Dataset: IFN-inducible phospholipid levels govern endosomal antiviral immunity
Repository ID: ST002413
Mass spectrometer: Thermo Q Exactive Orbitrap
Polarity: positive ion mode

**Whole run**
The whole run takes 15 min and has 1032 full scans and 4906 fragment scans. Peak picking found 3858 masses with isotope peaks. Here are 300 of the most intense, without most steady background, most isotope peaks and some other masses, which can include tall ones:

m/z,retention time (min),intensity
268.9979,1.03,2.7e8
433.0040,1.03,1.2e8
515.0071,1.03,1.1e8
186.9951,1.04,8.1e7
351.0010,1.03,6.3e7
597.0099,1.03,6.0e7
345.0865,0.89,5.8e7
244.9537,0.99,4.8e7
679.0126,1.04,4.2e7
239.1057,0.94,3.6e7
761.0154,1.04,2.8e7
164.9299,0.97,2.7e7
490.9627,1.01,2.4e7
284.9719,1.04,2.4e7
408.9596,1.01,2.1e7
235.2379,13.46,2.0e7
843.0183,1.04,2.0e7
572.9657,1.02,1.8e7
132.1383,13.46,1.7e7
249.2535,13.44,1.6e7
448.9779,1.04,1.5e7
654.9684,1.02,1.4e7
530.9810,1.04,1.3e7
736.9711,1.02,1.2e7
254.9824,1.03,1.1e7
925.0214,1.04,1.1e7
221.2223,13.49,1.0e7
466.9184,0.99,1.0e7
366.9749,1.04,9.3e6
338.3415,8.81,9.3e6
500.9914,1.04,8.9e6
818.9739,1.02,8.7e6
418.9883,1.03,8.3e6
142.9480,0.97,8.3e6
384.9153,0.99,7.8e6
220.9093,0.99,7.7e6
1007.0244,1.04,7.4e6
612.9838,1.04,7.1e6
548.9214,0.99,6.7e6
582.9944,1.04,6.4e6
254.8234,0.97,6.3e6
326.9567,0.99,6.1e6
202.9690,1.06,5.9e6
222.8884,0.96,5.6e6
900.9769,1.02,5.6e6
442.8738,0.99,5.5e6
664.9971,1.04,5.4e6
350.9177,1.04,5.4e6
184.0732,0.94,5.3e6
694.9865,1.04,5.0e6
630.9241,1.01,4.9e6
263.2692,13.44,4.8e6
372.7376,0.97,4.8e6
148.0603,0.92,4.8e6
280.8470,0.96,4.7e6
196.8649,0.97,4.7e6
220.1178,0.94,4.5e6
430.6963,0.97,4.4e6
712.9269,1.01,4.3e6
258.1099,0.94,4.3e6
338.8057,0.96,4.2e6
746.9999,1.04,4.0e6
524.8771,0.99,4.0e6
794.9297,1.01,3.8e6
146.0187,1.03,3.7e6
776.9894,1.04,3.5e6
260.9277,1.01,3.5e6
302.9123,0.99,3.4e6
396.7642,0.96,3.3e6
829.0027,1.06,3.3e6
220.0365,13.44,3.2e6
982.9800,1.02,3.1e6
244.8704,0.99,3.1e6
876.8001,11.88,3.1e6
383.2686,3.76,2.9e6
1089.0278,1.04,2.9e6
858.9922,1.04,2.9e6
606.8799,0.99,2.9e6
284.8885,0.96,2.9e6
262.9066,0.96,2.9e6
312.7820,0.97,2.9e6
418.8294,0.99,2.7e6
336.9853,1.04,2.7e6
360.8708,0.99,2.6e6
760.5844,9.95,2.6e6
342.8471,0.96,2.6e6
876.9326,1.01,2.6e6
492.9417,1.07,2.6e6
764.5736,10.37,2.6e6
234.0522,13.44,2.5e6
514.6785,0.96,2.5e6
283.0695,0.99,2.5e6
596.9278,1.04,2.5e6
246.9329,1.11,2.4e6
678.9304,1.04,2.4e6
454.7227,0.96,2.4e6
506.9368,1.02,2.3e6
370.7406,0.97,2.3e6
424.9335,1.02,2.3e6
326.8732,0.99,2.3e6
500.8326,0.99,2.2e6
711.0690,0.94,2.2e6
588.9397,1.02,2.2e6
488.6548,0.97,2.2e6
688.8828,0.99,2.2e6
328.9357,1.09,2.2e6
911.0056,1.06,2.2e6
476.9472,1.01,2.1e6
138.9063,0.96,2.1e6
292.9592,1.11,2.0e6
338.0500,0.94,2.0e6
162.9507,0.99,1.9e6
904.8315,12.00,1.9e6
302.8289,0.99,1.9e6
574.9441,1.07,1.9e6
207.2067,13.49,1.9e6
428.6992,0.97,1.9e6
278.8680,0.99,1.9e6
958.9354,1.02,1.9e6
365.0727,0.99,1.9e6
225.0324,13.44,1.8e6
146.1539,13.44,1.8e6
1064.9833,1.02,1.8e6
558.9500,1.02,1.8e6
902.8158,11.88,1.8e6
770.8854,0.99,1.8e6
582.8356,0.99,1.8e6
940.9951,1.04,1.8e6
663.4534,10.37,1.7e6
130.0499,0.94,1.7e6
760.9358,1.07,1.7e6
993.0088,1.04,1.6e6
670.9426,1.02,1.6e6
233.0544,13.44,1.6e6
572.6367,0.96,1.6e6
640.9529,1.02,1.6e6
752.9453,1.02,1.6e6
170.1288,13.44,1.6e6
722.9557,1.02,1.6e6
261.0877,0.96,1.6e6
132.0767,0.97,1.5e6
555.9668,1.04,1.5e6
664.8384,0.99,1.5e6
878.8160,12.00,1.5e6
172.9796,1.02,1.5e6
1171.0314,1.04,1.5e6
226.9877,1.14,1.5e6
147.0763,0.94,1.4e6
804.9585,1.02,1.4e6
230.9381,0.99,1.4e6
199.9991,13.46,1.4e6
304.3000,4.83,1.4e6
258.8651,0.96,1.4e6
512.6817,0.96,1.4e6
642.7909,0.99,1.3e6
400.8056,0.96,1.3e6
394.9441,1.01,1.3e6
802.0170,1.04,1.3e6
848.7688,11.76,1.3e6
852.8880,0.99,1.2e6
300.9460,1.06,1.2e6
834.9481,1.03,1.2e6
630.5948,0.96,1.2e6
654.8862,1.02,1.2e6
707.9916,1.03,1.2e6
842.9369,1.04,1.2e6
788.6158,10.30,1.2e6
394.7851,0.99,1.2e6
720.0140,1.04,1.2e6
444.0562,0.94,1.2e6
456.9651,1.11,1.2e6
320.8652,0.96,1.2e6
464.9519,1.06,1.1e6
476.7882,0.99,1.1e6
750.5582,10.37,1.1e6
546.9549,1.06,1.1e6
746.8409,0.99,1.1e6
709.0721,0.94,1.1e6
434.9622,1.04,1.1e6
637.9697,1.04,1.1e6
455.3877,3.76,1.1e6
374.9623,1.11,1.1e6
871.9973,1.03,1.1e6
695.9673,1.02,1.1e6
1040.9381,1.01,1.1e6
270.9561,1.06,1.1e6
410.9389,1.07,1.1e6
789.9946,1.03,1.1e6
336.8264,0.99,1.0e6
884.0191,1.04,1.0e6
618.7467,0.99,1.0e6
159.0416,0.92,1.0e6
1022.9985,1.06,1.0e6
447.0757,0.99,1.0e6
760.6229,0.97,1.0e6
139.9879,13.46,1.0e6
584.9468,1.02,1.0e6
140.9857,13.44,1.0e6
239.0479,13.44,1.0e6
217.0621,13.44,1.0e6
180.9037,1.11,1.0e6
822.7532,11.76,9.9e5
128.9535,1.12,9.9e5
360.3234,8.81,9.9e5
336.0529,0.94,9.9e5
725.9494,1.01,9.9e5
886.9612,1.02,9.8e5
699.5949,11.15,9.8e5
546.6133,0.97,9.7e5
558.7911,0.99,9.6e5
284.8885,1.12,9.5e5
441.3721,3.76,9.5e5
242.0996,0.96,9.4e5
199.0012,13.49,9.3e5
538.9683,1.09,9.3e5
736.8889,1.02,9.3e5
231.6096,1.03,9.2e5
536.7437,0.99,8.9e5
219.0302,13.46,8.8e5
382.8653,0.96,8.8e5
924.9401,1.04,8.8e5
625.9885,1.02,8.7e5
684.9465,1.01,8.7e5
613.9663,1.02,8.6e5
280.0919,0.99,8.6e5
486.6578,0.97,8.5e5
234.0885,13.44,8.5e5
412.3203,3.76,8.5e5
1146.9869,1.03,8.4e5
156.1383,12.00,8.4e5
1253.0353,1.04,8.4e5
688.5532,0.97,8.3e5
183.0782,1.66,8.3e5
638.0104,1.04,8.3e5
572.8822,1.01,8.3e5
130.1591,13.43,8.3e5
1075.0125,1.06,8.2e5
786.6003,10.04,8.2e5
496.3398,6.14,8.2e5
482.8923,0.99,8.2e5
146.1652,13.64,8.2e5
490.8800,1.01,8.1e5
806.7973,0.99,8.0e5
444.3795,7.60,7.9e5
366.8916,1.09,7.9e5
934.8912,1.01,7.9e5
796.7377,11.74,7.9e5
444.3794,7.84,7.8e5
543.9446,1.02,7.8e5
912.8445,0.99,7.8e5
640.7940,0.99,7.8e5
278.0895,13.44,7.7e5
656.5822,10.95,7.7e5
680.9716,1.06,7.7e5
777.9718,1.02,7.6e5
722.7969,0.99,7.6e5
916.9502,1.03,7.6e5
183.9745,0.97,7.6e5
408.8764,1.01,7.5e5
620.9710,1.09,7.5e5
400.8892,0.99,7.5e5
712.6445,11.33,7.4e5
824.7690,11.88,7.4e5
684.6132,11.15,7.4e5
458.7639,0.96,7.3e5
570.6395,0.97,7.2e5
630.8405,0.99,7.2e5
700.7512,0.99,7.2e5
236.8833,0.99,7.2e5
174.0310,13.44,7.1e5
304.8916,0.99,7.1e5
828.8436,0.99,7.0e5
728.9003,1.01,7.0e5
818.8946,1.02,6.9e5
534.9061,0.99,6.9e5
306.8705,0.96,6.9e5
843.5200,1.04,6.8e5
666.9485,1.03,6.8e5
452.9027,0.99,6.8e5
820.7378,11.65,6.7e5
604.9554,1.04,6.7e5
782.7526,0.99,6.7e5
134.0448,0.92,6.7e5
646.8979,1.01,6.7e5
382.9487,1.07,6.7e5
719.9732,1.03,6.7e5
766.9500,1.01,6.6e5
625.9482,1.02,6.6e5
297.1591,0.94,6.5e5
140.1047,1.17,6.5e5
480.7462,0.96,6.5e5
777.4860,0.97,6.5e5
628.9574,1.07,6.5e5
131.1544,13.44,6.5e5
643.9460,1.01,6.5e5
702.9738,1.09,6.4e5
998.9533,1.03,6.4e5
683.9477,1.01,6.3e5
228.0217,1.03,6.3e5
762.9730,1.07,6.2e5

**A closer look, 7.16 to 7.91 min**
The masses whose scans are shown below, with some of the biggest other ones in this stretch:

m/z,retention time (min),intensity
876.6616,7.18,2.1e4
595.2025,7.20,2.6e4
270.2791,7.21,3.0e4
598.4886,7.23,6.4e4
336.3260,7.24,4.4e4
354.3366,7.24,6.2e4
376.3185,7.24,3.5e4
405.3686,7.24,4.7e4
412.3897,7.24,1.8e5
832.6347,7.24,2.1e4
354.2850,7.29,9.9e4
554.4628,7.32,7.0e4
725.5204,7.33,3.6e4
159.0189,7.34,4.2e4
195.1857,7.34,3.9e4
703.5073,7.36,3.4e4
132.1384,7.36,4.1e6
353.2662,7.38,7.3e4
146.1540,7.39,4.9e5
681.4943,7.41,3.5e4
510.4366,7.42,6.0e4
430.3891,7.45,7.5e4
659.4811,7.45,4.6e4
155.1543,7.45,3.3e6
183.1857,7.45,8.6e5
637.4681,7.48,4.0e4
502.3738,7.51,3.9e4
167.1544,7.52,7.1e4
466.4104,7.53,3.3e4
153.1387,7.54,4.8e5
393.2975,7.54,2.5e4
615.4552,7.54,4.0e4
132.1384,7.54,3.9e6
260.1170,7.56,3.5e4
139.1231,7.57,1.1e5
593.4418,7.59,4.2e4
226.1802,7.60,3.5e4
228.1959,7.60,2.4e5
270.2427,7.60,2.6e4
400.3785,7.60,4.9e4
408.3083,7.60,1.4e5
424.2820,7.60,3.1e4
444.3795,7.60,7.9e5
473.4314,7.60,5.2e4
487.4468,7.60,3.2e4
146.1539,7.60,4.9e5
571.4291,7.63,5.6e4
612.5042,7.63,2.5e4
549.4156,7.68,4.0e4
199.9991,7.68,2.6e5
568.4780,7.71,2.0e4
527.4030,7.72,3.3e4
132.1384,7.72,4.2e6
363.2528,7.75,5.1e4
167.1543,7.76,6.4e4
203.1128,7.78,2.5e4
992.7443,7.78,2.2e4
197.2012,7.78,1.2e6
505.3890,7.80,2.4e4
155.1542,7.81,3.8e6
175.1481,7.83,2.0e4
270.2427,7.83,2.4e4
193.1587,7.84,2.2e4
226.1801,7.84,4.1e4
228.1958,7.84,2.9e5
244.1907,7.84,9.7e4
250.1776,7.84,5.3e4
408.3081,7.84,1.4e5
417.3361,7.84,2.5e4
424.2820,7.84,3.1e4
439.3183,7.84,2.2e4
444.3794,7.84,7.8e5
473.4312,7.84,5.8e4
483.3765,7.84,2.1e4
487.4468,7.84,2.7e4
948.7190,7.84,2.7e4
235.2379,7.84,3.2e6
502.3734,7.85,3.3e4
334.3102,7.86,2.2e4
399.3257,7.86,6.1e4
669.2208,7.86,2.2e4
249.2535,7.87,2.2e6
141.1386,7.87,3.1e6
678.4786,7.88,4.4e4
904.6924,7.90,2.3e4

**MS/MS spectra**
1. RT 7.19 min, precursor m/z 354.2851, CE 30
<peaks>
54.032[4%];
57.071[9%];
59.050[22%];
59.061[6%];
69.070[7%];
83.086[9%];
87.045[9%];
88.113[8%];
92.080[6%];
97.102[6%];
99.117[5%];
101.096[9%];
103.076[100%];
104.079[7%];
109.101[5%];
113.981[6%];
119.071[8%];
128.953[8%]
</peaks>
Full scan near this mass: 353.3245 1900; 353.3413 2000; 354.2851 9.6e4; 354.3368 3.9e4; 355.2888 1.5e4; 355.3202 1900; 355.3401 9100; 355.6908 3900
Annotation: C17H40NO6+; most likely C17H36O6 as [M+NH4]+. No structure assigned. (p = 0.90).
Possible structures for C17H36O6 [M+NH4]+ (probability):
CCCCOCCOCCOCOCCOCCOCCCC 39%
something else 61%
Peak assignments:
57.071 C4H9+
59.050 C3H7O+
69.070 C5H9+
83.086 C6H11+
87.045 C4H7O2+
97.102 C7H13+
99.117 C7H15+
101.096 C6H13O+
103.076 C5H11O2+
109.101 C8H13+
119.071 C5H11O3+

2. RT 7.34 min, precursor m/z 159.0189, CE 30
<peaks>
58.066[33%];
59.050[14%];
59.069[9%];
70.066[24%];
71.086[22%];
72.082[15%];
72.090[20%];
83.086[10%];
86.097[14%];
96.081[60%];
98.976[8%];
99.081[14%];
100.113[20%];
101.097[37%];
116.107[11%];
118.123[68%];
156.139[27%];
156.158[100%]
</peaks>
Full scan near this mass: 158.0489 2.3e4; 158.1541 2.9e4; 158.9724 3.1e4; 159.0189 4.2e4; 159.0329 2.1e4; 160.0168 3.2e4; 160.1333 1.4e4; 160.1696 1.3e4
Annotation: Not annotated. The spectrum may be mixed.

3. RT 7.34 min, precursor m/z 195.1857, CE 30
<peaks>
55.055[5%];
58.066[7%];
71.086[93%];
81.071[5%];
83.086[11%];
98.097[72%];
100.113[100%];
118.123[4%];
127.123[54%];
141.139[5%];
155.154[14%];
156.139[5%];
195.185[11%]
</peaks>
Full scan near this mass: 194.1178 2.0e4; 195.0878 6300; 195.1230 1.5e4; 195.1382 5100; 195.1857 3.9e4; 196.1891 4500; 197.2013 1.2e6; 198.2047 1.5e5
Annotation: Composition C12H23N2+; not identified further. (p = 0.96).
Peak assignments:
55.055 C4H7+ loss of C8H16N2
58.066 C3H8N+ loss of C9H15N
71.086 C5H11+ loss of C7H12N2
81.071 C6H9+ loss of C6H14N2
83.086 C6H11+ loss of C6H12N2
98.097 C6H12N+ loss of C6H11N
100.113 C6H14N+ loss of C6H9N
127.123 C7H15N2+ loss of C5H8
141.139 C8H17N2+ loss of C4H6
195.185 C12H23N2+ (precursor)

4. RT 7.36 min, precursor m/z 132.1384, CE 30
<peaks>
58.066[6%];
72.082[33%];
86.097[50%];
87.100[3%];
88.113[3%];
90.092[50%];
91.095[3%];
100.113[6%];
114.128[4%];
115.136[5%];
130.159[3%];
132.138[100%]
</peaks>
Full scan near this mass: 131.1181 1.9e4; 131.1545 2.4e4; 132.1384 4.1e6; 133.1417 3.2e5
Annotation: Composition C7H18NO+; not identified further. (p = 1.00).
Peak assignments:
58.066 C3H8N+ loss of C4H10O
72.082 C4H10N+ loss of C3H8O
86.097 C5H12N+ loss of C2H6O
88.113 C5H14N+ loss of C2H4O
90.092 C4H12NO+ loss of C3H6
100.113 C6H14N+ loss of CH4O
114.128 C7H16N+ loss of H2O
132.138 C7H18NO+ (precursor)

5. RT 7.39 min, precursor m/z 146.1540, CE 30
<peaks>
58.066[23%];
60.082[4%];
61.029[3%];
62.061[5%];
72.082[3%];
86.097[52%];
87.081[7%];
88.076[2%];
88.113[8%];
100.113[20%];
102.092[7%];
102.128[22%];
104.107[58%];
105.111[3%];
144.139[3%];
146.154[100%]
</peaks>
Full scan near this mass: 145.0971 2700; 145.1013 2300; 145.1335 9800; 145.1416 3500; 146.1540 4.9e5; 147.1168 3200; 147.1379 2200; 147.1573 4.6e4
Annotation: Composition C8H20NO+; not identified further. (p = 0.93). Class: Organonitrogen compounds.
Peak assignments:
58.066 C3H8N+ loss of C5H12O
60.082 C3H10N+ loss of C5H10O
62.061 C2H8NO+ loss of C6H12
72.082 C4H10N+ loss of C4H10O
86.097 C5H12N+ loss of C3H8O
87.081 C5H11O+ loss of C3H9N
88.076 C4H10NO+ loss of C4H10
88.113 C5H14N+ loss of C3H6O
100.113 C6H14N+ loss of C2H6O
102.092 C5H12NO+ loss of C3H8
102.128 C6H16N+ loss of C2H4O
104.107 C5H14NO+ loss of C3H6
146.154 C8H20NO+ (precursor)

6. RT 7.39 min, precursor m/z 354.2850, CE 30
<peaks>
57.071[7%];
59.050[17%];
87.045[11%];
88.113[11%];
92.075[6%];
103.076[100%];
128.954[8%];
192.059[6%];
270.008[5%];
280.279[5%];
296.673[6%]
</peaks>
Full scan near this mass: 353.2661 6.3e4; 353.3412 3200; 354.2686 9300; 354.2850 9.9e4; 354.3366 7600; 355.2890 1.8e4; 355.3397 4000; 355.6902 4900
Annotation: C17H40NO6+; most likely C17H36O6 as [M+NH4]+. No structure assigned. (p = 0.90).
Possible structures for C17H36O6 [M+NH4]+ (probability):
CCCCOCCOCCOCOCCOCCOCCCC 40%
something else 60%
Peak assignments:
57.071 C4H9+
59.050 C3H7O+
87.045 C4H7O2+
103.076 C5H11O2+

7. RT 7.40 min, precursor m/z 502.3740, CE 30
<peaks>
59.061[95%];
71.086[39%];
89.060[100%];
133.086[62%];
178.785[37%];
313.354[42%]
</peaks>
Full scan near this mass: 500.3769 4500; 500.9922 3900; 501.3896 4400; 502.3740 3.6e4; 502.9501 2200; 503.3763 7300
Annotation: C27H52NO7+; most likely C27H48O7 as [M+NH4]+. No structure assigned. (p = 0.92).
Possible structures for C27H48O7 [M+NH4]+ (probability):
CCCCCCCCCc1ccc(OCCOCCOCCOCCOCCOCCO)cc1 50%
CCCCCCC(C)(C)c1ccc(OCCOCCOCCOCCOCCOCCO)cc1 7%
something else 43%
Peak assignments:
71.086 C5H11+

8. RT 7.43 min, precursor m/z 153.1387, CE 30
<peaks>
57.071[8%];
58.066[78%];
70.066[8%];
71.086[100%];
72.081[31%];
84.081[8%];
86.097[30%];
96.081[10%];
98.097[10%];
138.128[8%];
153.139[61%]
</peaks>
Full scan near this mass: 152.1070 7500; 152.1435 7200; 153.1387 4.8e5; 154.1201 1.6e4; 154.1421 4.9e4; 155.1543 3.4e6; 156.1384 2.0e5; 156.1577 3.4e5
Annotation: Composition C9H17N2+; not identified further. (p = 0.99).
Peak assignments:
57.071 C4H9+ loss of C5H8N2
58.066 C3H8N+ loss of C6H9N
70.066 C4H8N+ loss of C5H9N
71.086 C5H11+ loss of C4H6N2
72.081 C4H10N+ loss of C5H7N
84.081 C5H10N+ loss of C4H7N
86.097 C5H12N+ loss of C4H5N
96.081 C6H10N+ loss of C3H7N
98.097 C6H12N+ loss of C3H5N
153.139 C9H17N2+ (precursor)

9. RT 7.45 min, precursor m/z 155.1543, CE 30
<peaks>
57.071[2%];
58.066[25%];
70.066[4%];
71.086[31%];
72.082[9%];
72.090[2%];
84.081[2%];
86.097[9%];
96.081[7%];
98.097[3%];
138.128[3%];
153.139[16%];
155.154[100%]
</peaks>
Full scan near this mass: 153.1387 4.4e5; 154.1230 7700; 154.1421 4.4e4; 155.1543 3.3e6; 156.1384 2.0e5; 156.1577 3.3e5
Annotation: Composition C9H19N2+; not identified further. (p = 0.98).
Peak assignments:
57.071 C4H9+ loss of C5H10N2
58.066 C3H8N+ loss of C6H11N
70.066 C4H8N+ loss of C5H11N
71.086 C5H11+ loss of C4H8N2
72.082 C4H10N+ loss of C5H9N
84.081 C5H10N+ loss of C4H9N
86.097 C5H12N+ loss of C4H7N
96.081 C6H10N+ loss of C3H9N
98.097 C6H12N+ loss of C3H7N
138.128 C9H16N+ loss of NH3
155.154 C9H19N2+ (precursor)

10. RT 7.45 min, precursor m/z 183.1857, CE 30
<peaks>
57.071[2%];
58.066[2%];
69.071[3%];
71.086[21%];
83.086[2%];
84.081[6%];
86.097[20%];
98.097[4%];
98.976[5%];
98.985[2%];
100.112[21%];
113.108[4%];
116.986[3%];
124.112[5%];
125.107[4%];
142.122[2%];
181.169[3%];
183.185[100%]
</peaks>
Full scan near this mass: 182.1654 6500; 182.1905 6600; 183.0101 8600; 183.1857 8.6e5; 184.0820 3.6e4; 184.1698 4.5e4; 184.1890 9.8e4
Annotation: Composition C11H23N2+; not identified further. (p = 0.99).
Peak assignments:
57.071 C4H9+ loss of C7H14N2
58.066 C3H8N+ loss of C8H15N
69.071 C5H9+ loss of C6H14N2
71.086 C5H11+ loss of C6H12N2
83.086 C6H11+ loss of C5H12N2
84.081 C5H10N+ loss of C6H13N
86.097 C5H12N+ loss of C6H11N
98.097 C6H12N+ loss of C5H11N
100.112 C6H14N+ loss of C5H9N
113.108 C6H13N2+ loss of C5H10
124.112 C8H14N+ loss of C3H9N
125.107 C7H13N2+ loss of C4H10
183.185 C11H23N2+ (precursor)

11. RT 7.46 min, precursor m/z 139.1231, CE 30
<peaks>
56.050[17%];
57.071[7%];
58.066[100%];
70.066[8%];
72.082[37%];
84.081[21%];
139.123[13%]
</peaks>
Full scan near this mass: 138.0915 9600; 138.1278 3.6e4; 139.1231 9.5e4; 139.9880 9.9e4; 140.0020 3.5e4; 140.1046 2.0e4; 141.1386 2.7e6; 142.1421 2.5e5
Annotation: Composition C8H15N2+; not identified further. (p = 1.00).
Peak assignments:
56.050 C3H6N+ loss of C5H9N
57.071 C4H9+ loss of C4H6N2
58.066 C3H8N+ loss of C5H7N
70.066 C4H8N+ loss of C4H7N
72.082 C4H10N+ loss of C4H5N
84.081 C5H10N+ loss of C3H5N
139.123 C8H15N2+ (precursor)

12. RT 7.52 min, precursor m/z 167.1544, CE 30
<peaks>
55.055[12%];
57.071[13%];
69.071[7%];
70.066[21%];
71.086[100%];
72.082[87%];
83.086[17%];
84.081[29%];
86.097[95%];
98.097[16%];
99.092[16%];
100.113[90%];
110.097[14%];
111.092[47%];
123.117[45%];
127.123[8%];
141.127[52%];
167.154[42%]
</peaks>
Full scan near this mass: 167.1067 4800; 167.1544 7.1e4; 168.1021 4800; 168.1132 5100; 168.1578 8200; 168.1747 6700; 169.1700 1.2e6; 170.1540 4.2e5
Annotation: Composition C10H19N2+; not identified further. (p = 0.93).
Peak assignments:
55.055 C4H7+ loss of C6H12N2
57.071 C4H9+ loss of C6H10N2
69.071 C5H9+ loss of C5H10N2
70.066 C4H8N+ loss of C6H11N
71.086 C5H11+ loss of C5H8N2
72.082 C4H10N+ loss of C6H9N
83.086 C6H11+ loss of C4H8N2
84.081 C5H10N+ loss of C5H9N
86.097 C5H12N+ loss of C5H7N
98.097 C6H12N+ loss of C4H7N
99.092 C5H11N2+ loss of C5H8
100.113 C6H14N+ loss of C4H5N
110.097 C7H12N+ loss of C3H7N
111.092 C6H11N2+ loss of C4H8
123.117 C9H15+ loss of CH4N2
127.123 C7H15N2+ loss of C3H4
167.154 C10H19N2+ (precursor)

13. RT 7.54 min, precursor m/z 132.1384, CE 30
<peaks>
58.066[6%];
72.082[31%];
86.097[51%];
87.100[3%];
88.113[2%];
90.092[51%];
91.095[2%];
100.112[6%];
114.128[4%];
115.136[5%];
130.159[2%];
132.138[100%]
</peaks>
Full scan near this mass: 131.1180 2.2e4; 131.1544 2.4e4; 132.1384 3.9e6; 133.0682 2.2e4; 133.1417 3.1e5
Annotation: Composition C7H18NO+; not identified further. (p = 1.00).
Peak assignments:
58.066 C3H8N+ loss of C4H10O
72.082 C4H10N+ loss of C3H8O
86.097 C5H12N+ loss of C2H6O
88.113 C5H14N+ loss of C2H4O
90.092 C4H12NO+ loss of C3H6
100.112 C6H14N+ loss of CH4O
114.128 C7H16N+ loss of H2O
132.138 C7H18NO+ (precursor)

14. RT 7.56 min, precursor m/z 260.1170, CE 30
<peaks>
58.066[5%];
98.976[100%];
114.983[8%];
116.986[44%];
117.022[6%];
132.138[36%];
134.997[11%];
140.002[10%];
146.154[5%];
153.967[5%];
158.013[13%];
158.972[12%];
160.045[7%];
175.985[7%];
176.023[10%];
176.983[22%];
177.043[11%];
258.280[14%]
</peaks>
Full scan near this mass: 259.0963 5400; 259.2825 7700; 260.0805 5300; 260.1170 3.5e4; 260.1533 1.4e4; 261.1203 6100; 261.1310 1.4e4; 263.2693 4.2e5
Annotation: By mass alone: 132.138 C7H18NO+.

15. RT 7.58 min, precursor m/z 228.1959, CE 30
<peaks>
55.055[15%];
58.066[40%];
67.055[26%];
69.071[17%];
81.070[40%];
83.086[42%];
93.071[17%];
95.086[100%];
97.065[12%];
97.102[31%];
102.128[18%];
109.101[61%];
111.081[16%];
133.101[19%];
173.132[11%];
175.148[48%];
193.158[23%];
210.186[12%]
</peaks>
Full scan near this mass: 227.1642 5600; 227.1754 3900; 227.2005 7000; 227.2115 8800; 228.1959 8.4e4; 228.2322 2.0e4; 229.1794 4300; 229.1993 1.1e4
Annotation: Composition C13H26NO2+; not identified further. (p = 1.00).
Peak assignments:
55.055 C4H7+ loss of C9H19NO2
58.066 C3H8N+ loss of C10H18O2
67.055 C5H7+ loss of C8H19NO2
69.071 C5H9+ loss of C8H17NO2
81.070 C6H9+ loss of C7H17NO2
83.086 C6H11+ loss of C7H15NO2
93.071 C7H9+
95.086 C7H11+ loss of C6H15NO2
97.065 C6H9O+ loss of C7H17NO
97.102 C7H13+ loss of C6H13NO2
102.128 C6H16N+ loss of C7H10O2
109.101 C8H13+ loss of C5H13NO2
111.081 C7H11O+ loss of C6H15NO
133.101 C10H13+
175.148 C13H19+ loss of 2 H2O + NH3
210.186 C13H24NO+ loss of H2O

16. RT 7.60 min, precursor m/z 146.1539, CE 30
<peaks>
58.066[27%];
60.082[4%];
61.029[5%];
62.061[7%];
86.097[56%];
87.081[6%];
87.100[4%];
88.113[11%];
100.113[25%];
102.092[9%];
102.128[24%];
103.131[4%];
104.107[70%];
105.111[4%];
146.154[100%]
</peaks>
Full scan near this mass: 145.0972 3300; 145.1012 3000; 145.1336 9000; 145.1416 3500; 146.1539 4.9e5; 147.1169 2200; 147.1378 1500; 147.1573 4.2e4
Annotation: Composition C8H20NO+; not identified further. (p = 0.93).
Peak assignments:
58.066 C3H8N+ loss of C5H12O
60.082 C3H10N+ loss of C5H10O
62.061 C2H8NO+ loss of C6H12
86.097 C5H12N+ loss of C3H8O
87.081 C5H11O+ loss of C3H9N
88.113 C5H14N+ loss of C3H6O
100.113 C6H14N+ loss of C2H6O
102.092 C5H12NO+ loss of C3H8
102.128 C6H16N+ loss of C2H4O
104.107 C5H14NO+ loss of C3H6
146.154 C8H20NO+ (precursor)

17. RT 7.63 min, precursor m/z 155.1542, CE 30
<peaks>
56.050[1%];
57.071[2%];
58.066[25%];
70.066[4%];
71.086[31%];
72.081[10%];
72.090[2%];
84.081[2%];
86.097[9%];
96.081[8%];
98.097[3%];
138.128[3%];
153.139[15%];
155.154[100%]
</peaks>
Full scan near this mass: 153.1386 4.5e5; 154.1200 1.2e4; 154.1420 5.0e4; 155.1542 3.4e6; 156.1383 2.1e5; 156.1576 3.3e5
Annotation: Composition C9H19N2+; not identified further. (p = 0.98).
Peak assignments:
56.050 C3H6N+ loss of C6H13N
57.071 C4H9+ loss of C5H10N2
58.066 C3H8N+ loss of C6H11N
70.066 C4H8N+ loss of C5H11N
71.086 C5H11+ loss of C4H8N2
72.081 C4H10N+ loss of C5H9N
84.081 C5H10N+ loss of C4H9N
86.097 C5H12N+ loss of C4H7N
96.081 C6H10N+ loss of C3H9N
98.097 C6H12N+ loss of C3H7N
138.128 C9H16N+ loss of NH3
155.154 C9H19N2+ (precursor)

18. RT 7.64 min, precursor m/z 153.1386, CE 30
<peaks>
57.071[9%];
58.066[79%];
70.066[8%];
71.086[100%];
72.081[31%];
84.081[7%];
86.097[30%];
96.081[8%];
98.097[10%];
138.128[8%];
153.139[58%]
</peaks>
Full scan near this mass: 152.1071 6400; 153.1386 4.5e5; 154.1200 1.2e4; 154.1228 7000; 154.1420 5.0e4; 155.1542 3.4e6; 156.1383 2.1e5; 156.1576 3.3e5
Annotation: Composition C9H17N2+; not identified further. (p = 0.99).
Peak assignments:
57.071 C4H9+ loss of C5H8N2
58.066 C3H8N+ loss of C6H9N
70.066 C4H8N+ loss of C5H9N
71.086 C5H11+ loss of C4H6N2
72.081 C4H10N+ loss of C5H7N
84.081 C5H10N+ loss of C4H7N
86.097 C5H12N+ loss of C4H5N
96.081 C6H10N+ loss of C3H7N
98.097 C6H12N+ loss of C3H5N
153.139 C9H17N2+ (precursor)

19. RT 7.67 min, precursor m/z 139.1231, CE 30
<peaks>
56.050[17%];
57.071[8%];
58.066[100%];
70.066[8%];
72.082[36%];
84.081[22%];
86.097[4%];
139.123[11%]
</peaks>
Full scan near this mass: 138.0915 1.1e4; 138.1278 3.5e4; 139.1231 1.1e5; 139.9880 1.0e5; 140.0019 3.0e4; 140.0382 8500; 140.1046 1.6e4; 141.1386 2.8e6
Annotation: Composition C8H15N2+; not identified further. (p = 1.00).
Peak assignments:
56.050 C3H6N+ loss of C5H9N
57.071 C4H9+ loss of C4H6N2
58.066 C3H8N+ loss of C5H7N
70.066 C4H8N+ loss of C4H7N
72.082 C4H10N+ loss of C4H5N
84.081 C5H10N+ loss of C3H5N
86.097 C5H12N+ loss of C3H3N
139.123 C8H15N2+ (precursor)

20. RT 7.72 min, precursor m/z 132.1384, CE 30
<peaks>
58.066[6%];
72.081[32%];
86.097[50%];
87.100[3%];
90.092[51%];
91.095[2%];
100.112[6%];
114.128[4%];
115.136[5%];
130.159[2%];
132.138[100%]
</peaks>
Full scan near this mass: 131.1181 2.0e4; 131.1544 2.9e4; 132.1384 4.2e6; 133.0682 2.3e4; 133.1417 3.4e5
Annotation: Composition C7H18NO+; not identified further. (p = 1.00). Class: Organonitrogen compounds.
Peak assignments:
58.066 C3H8N+ loss of C4H10O
72.081 C4H10N+ loss of C3H8O
86.097 C5H12N+ loss of C2H6O
90.092 C4H12NO+ loss of C3H6
100.112 C6H14N+ loss of CH4O
114.128 C7H16N+ loss of H2O
132.138 C7H18NO+ (precursor)

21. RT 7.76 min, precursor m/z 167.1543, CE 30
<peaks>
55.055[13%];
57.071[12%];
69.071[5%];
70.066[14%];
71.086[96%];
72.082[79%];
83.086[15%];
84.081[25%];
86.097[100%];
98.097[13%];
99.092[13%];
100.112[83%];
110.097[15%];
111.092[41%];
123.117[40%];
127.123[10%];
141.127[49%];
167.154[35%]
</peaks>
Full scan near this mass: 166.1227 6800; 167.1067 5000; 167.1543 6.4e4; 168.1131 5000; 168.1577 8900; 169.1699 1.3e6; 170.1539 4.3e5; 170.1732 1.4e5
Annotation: Composition C10H19N2+; not identified further. (p = 0.93).
Peak assignments:
55.055 C4H7+ loss of C6H12N2
57.071 C4H9+ loss of C6H10N2
69.071 C5H9+ loss of C5H10N2
70.066 C4H8N+ loss of C6H11N
71.086 C5H11+ loss of C5H8N2
72.082 C4H10N+ loss of C6H9N
83.086 C6H11+ loss of C4H8N2
84.081 C5H10N+ loss of C5H9N
86.097 C5H12N+ loss of C5H7N
98.097 C6H12N+ loss of C4H7N
99.092 C5H11N2+ loss of C5H8
100.112 C6H14N+ loss of C4H5N
110.097 C7H12N+ loss of C3H7N
111.092 C6H11N2+ loss of C4H8
123.117 C9H15+ loss of CH4N2
127.123 C7H15N2+ loss of C3H4
167.154 C10H19N2+ (precursor)

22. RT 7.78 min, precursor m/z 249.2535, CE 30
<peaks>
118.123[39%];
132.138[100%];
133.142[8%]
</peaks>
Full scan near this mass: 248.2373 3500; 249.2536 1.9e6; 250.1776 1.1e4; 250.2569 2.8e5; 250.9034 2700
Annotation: By mass alone: 132.138 C7H18NO+, 118.123 C6H16NO+.

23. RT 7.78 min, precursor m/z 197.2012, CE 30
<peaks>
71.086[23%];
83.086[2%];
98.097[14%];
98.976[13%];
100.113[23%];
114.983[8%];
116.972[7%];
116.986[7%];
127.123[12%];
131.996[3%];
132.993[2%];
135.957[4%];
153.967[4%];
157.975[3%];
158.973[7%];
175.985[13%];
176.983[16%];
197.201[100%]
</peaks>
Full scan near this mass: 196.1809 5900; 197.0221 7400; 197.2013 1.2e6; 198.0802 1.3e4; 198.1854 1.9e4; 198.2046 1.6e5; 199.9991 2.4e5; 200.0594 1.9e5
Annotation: Best ion formula, uncertain: C12H25N2+. The call may need more than this one scan.

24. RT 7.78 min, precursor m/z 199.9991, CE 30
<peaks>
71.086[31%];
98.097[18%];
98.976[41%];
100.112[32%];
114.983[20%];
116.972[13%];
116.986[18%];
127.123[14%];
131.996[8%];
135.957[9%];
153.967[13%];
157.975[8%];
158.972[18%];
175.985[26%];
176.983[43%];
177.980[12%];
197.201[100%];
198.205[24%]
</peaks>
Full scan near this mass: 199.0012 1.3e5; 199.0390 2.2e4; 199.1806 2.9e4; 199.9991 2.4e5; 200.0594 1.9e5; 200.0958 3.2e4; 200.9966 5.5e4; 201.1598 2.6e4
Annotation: Not annotated. The spectrum may be mixed.

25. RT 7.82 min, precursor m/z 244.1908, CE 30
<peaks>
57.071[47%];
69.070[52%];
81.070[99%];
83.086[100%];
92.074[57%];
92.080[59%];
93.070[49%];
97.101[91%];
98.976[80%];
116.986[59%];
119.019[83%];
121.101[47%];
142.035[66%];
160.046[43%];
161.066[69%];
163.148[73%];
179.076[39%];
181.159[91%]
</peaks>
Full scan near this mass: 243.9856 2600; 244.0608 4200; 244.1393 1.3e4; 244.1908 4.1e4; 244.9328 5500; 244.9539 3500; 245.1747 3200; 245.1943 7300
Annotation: Composition C13H26NO3+; not identified further. (p = 1.00).
Peak assignments:
57.071 C4H9+ loss of C9H17NO3
69.070 C5H9+ loss of C8H17NO3
81.070 C6H9+ loss of C7H17NO3
83.086 C6H11+ loss of C7H15NO3
93.070 C7H9+
97.101 C7H13+ loss of C6H13NO3
121.101 C9H13+
163.148 C12H19+
181.159 C12H21O+ loss of CH5NO2

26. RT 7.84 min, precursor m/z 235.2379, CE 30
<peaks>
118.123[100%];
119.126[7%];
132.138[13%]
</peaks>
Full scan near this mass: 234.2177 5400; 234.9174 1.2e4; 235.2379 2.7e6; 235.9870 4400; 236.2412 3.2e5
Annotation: Best ion formula, uncertain: C12H31N2O2+. The call may need more than this one scan. (p = 0.67).
Peak assignments:
118.123 C6H16NO+ loss of C6H15NO
132.138 C7H18NO+ loss of C5H13NO

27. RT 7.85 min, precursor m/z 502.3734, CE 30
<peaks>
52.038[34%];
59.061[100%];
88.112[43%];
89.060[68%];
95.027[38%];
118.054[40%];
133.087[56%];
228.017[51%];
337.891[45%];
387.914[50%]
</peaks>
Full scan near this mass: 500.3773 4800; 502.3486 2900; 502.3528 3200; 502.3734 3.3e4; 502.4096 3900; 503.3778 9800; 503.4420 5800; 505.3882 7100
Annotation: Best ion formula, uncertain: C27H52NO7+. This scan alone may not settle the call. Much of the strong signal is not assigned to this ion.

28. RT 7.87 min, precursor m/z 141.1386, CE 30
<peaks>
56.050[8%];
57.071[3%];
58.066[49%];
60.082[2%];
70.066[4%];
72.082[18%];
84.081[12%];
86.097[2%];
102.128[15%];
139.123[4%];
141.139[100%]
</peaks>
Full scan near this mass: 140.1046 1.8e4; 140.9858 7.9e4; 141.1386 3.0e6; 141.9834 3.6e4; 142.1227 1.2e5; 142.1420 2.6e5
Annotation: C8H17N2+; most likely C8H16N2 as [M+H]+. No structure assigned. (p = 0.72).
Peak assignments:
56.050 C3H6N+ loss of C5H11N
57.071 C4H9+ loss of C4H8N2
58.066 C3H8N+ loss of C5H9N
60.082 C3H10N+ loss of C5H7N
70.066 C4H8N+ loss of C4H9N
72.082 C4H10N+ loss of C4H7N
84.081 C5H10N+ loss of C3H7N
86.097 C5H12N+ loss of C3H5N
102.128 C6H16N+ loss of C2HN
141.139 C8H17N2+ (precursor)

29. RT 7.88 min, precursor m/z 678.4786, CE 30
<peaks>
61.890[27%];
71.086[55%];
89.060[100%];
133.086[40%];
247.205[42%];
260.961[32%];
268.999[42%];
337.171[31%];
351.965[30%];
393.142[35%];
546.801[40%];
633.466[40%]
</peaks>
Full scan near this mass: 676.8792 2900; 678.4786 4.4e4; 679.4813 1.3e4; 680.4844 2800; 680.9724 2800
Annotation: Best ion formula, uncertain: C35H68NO11+.

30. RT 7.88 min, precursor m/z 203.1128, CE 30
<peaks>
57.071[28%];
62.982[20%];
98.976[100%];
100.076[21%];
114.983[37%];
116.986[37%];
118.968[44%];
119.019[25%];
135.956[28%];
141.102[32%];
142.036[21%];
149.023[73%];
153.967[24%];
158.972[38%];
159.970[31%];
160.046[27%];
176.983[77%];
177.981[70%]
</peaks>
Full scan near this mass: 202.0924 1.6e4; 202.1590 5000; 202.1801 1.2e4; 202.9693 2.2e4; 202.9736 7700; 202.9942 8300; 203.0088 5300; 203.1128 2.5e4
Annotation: By mass alone: 100.076 C5H10NO+. The spectrum may be mixed.

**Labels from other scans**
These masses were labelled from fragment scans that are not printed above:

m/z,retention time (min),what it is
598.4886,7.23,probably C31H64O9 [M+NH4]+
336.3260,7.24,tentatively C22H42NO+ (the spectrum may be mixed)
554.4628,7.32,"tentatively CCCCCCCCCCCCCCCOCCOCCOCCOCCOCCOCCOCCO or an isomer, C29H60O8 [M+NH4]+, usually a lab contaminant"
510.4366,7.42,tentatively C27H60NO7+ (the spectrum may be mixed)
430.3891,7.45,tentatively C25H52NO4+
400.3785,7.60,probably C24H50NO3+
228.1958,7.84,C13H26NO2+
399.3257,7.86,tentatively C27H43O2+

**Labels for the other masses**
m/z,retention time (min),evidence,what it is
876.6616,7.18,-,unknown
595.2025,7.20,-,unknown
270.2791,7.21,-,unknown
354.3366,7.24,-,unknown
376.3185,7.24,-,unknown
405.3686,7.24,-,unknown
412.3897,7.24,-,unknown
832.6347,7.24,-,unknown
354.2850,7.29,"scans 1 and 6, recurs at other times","probably C17H36O6 [M+NH4]+ (perhaps background, or a peak's tail)"
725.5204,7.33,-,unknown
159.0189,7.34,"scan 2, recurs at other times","unknown (perhaps background, or a peak's tail)"
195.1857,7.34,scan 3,C12H23N2+
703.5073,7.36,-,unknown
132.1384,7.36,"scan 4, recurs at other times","C7H18NO+ (perhaps background, or a peak's tail)"
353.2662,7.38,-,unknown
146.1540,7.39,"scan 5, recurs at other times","C8H20NO+ (perhaps background, or a peak's tail)"
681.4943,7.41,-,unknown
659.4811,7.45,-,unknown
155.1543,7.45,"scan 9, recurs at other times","C9H19N2+ (perhaps background, or a peak's tail)"
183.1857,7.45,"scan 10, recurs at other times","C11H23N2+ (perhaps background, or a peak's tail)"
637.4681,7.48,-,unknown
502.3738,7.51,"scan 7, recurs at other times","probably C27H48O7 [M+NH4]+ (perhaps background, or a peak's tail)"
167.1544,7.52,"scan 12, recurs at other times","C10H19N2+ (perhaps background, or a peak's tail)"
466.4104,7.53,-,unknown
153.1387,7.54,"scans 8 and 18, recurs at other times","C9H17N2+ (perhaps background, or a peak's tail)"
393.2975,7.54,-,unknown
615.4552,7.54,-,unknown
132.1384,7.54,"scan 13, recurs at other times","C7H18NO+ (perhaps background, or a peak's tail)"
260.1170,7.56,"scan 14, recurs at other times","unknown (perhaps background, or a peak's tail)"
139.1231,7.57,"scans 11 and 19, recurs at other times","C8H15N2+ (perhaps background, or a peak's tail)"
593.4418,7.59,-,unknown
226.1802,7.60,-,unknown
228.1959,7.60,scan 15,C13H26NO2+
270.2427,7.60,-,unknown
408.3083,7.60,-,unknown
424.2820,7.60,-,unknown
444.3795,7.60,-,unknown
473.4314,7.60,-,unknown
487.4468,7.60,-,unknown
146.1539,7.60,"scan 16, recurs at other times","C8H20NO+ (perhaps background, or a peak's tail)"
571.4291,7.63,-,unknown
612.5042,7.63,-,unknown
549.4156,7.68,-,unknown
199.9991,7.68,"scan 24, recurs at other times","unknown (perhaps background, or a peak's tail)"
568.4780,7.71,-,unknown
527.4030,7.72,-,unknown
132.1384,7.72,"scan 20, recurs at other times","C7H18NO+ (perhaps background, or a peak's tail)"
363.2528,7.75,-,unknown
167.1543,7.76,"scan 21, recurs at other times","C10H19N2+ (perhaps background, or a peak's tail)"
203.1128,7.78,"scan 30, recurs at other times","unknown (perhaps background, or a peak's tail)"
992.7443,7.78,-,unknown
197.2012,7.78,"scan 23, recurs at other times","tentatively C12H25N2+ (perhaps background, or a peak's tail)"
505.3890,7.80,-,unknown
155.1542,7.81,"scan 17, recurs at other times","C9H19N2+ (perhaps background, or a peak's tail)"
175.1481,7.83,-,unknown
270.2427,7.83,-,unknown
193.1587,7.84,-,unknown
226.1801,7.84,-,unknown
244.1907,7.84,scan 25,C13H26NO3+
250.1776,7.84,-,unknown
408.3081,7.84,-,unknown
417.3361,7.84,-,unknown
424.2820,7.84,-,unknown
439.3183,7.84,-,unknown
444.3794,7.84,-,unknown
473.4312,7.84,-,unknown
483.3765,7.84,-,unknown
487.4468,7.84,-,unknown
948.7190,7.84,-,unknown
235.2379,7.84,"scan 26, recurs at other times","tentatively C12H31N2O2+ (perhaps background, or a peak's tail)"
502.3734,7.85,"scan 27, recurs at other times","tentatively C27H52NO7+ (the spectrum may be mixed) (perhaps background, or a peak's tail)"
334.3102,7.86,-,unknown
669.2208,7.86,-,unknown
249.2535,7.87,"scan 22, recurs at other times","unknown (perhaps background, or a peak's tail)"
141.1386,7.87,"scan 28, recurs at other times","probably C8H16N2 [M+H]+ (perhaps background, or a peak's tail)"
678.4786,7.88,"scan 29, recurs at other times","tentatively C35H68NO11+ (perhaps background, or a peak's tail)"
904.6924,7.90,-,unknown